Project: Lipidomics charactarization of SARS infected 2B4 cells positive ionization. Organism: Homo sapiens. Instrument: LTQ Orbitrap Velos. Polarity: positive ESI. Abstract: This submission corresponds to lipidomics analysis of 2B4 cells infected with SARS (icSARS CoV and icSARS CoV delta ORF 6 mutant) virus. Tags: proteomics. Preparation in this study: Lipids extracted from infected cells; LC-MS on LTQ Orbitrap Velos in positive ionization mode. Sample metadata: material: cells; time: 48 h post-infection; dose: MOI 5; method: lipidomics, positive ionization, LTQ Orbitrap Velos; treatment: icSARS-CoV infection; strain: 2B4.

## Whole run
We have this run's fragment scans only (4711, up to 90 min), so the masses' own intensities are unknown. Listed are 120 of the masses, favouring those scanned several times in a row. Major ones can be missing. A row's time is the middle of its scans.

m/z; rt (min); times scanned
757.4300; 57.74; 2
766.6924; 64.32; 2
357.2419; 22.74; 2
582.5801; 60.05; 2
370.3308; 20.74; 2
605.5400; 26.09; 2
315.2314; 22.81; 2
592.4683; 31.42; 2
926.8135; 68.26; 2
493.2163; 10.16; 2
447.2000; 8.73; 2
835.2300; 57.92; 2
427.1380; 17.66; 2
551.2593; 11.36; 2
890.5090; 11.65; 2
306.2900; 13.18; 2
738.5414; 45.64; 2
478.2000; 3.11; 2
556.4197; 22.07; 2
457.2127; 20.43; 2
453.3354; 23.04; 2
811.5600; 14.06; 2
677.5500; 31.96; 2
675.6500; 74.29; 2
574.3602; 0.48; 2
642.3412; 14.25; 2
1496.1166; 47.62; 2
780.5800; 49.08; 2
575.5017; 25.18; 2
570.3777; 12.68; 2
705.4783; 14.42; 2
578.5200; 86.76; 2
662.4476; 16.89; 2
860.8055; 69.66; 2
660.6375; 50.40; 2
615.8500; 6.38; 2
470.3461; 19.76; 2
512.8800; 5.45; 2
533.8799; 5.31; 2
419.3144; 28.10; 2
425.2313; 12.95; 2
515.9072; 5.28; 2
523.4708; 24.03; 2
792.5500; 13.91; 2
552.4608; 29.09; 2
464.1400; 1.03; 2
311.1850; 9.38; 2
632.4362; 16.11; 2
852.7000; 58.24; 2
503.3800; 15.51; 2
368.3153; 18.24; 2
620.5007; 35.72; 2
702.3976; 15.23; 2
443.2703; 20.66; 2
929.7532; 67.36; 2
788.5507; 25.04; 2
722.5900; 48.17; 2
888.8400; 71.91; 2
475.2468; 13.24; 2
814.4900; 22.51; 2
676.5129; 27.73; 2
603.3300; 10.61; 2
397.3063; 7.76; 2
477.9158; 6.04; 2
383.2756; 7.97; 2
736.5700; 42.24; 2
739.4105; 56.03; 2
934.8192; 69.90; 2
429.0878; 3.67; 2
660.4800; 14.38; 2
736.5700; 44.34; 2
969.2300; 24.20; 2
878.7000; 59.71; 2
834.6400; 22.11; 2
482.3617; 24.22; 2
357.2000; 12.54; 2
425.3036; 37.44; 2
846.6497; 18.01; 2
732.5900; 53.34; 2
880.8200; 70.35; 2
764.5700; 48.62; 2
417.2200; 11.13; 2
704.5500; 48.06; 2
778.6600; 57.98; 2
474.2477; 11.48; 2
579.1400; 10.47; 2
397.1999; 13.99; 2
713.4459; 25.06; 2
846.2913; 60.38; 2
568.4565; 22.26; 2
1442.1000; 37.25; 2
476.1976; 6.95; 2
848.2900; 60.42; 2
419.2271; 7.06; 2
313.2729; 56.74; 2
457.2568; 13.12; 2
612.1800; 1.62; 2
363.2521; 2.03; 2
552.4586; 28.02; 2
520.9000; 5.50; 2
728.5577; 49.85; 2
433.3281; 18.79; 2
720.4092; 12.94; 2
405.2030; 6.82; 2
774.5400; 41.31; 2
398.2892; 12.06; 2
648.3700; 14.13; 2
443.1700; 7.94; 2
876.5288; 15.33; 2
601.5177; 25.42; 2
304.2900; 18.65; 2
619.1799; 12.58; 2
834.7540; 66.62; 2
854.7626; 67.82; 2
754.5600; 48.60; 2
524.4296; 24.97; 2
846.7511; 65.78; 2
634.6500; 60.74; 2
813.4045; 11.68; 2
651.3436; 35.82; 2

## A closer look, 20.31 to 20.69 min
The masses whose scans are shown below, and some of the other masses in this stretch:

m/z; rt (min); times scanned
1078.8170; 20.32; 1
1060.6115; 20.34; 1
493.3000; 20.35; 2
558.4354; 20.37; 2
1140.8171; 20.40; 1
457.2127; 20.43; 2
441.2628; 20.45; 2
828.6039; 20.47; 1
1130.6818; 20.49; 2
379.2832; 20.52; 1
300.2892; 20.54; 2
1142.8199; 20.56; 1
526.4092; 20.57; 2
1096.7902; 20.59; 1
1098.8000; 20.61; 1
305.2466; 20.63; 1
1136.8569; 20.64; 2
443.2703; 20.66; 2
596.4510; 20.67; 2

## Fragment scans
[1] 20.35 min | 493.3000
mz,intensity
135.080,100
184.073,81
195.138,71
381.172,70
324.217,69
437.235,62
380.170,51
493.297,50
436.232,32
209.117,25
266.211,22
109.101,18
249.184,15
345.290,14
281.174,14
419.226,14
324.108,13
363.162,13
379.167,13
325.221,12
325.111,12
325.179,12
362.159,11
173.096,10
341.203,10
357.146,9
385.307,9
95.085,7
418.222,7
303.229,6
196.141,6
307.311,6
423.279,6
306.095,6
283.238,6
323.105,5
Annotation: Low-mass fragments fit 135.080 C9H11O+, 109.101 C8H13+, 95.085 C7H11+.

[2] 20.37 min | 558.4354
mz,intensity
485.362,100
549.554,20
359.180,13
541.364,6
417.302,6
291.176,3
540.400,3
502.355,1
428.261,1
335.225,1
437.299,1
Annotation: Ion formula C31H60NO7+; adduct and structure open. A better scan would help confirm this. Some main peaks are unassigned, so the spectrum may be mixed.

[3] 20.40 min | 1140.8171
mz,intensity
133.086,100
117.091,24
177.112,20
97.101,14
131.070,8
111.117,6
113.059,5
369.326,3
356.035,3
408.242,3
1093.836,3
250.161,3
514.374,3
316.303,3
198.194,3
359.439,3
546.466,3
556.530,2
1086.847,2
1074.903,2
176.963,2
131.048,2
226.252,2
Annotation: Tentatively Polyethylene glycol cetyl ether, CCCCCCCCCCCCCCCCOCCOCCOCCOCCOCCOCCOCCOCCOCCOCCOCCOCCOCCOCCOCCOCCOCCOCCOCCOCCO or a related isomer (C56H114O21, [M+NH4]+).
Peak assignments: 97.101: C7H13+; 111.117: C8H15+; 113.059: C6H9O2+; 117.091: C6H13O2+; 131.070: C6H11O3+; 133.086: C6H13O3+; 177.112: C8H17O4+

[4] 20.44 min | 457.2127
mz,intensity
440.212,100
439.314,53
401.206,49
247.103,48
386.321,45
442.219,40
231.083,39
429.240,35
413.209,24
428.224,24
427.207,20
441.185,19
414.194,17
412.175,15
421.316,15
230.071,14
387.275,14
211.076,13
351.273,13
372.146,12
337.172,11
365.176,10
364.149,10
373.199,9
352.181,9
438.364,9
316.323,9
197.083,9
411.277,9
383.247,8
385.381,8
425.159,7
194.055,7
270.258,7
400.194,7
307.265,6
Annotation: Ion formula C29H25N6+; adduct and structure open. A better scan would help confirm this.

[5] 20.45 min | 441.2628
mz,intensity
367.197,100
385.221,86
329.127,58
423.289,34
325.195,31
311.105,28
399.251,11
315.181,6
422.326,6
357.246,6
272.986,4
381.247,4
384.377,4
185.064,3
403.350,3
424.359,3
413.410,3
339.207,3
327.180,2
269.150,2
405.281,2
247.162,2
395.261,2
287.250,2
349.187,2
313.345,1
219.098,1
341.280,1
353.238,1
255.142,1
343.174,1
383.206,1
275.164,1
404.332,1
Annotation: Ion formula C27H37O5+; adduct and structure open. A better scan would help confirm this. Some main peaks are unassigned, so the spectrum may be mixed.

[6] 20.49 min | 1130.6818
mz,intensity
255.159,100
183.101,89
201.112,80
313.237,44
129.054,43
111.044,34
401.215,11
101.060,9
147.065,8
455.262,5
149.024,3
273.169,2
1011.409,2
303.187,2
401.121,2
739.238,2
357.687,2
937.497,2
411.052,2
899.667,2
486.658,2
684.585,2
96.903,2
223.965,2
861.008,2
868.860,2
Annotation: Low-mass fragments fit 129.054 C6H9O3+, 111.044 C6H7O2+, 101.060 C5H9O2+.

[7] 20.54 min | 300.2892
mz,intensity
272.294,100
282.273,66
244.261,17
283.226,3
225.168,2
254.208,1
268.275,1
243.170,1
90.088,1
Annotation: Ion formula C18H38NO2+; adduct and structure open. A better scan would help confirm this.
Peak assignments: 272.294: C17H38NO+

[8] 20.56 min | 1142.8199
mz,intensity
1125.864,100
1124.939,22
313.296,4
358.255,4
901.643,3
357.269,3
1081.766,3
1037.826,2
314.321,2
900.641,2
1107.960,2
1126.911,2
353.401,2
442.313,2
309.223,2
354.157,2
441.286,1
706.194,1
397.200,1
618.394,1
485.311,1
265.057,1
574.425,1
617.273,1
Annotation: Best ion formula, uncertain: C56H118NO21+. The selected precursor is its M+2 isotope peak.

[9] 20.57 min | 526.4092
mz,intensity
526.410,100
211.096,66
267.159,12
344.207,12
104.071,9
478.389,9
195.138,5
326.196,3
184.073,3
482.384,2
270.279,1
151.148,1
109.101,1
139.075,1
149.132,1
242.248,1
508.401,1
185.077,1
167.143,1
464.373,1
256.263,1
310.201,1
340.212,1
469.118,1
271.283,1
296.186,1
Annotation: Best ion formula, uncertain: C30H56NO6+. A better scan would help confirm this.
Peak assignments: 104.071: C4H10NO2+; 195.138: C12H19O2+; 211.096: C11H15O4+; 267.159: C15H23O4+; 326.196: C17H28NO5+; 344.207: C17H30NO6+; 478.389: C29H52NO4+; 526.410: C30H56NO6+ precursor

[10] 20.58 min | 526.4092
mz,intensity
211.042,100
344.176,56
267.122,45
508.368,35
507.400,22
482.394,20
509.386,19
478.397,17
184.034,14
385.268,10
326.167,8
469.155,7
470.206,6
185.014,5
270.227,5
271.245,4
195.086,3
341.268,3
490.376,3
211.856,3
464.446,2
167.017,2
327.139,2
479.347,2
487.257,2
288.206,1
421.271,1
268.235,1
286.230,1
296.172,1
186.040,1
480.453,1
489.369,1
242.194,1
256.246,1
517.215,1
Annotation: Best ion formula, uncertain: C30H56NO6+. A better scan would help confirm this.

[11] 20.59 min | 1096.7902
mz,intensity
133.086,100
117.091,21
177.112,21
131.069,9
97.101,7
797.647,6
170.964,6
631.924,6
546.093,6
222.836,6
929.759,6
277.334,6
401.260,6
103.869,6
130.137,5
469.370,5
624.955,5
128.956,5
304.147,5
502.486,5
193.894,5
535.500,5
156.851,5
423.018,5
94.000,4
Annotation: Low-mass fragments fit 133.086 C6H13O3+, 117.091 C6H13O2+, 97.101 C7H13+.

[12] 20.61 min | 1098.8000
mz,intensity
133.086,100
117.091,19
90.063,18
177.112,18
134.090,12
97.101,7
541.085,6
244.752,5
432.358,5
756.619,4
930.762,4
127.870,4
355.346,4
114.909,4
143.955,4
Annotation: Best ion formula, uncertain: C54H114NO20+. The selected precursor is its M+2 isotope peak.

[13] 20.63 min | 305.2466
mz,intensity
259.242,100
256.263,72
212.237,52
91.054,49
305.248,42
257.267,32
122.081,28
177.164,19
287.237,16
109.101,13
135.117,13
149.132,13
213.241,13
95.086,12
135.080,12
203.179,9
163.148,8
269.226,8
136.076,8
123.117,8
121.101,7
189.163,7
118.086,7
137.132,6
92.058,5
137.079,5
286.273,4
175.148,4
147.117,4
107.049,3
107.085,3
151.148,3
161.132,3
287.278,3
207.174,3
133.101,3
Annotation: C20H33O2+; most likely C20H32O2 as [M+H]+. No structure assigned.
Peak assignments: 91.054: C7H7+; 95.086: C7H11+; 109.101: C8H13+; 121.101: C9H13+; 123.117: C9H15+; 135.080: C9H11O+; 135.117: C10H15+; 137.132: C10H17+; 147.117: C11H15+; 149.132: C11H17+; 163.148: C12H19+; 175.148: C13H19+; 177.164: C13H21+; 189.163: C14H21+; 203.179: C15H23+; 259.242: C19H31+; 269.226: C20H29+; 287.237: C20H31O+; 305.248: C20H33O2+ precursor

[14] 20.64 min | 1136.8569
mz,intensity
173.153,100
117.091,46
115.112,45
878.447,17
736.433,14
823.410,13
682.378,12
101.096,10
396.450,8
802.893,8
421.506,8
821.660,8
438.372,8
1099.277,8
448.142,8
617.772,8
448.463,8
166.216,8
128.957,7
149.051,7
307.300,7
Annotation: Low-mass fragments fit 173.153 C10H21O2+, 117.091 C6H13O2+, 115.112 C7H15O+, 101.096 C6H13O+.

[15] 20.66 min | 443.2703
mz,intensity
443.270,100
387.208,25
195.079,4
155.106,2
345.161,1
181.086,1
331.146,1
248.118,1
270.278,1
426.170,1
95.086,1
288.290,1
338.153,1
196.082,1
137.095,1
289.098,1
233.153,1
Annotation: Neutral losses: C4H8 to 387.208. Low-mass fragments fit 155.106 C9H15O2+.

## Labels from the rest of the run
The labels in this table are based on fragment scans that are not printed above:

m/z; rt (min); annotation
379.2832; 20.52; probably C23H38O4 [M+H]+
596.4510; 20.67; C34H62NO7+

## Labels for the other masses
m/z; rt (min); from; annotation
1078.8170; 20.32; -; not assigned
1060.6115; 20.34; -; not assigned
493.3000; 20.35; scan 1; not assigned
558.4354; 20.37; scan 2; probably C31H60NO7+ (the spectrum may be mixed)
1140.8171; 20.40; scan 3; tentatively Polyethylene glycol cetyl ether or an isomer, C56H114O21 [M+NH4]+, usually a lab contaminant
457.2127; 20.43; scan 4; probably C29H25N6+
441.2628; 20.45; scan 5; probably C27H37O5+ (the spectrum may be mixed)
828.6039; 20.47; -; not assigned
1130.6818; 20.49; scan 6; not assigned
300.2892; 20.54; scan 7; probably C18H38NO2+
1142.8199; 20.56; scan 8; perhaps an isotope peak of C56H118NO21+
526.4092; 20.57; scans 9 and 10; tentatively C30H56NO6+
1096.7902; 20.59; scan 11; not assigned
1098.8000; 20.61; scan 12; perhaps an isotope peak of C54H114NO20+
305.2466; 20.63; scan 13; probably C20H32O2 [M+H]+
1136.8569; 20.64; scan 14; not assigned
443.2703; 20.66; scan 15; not assigned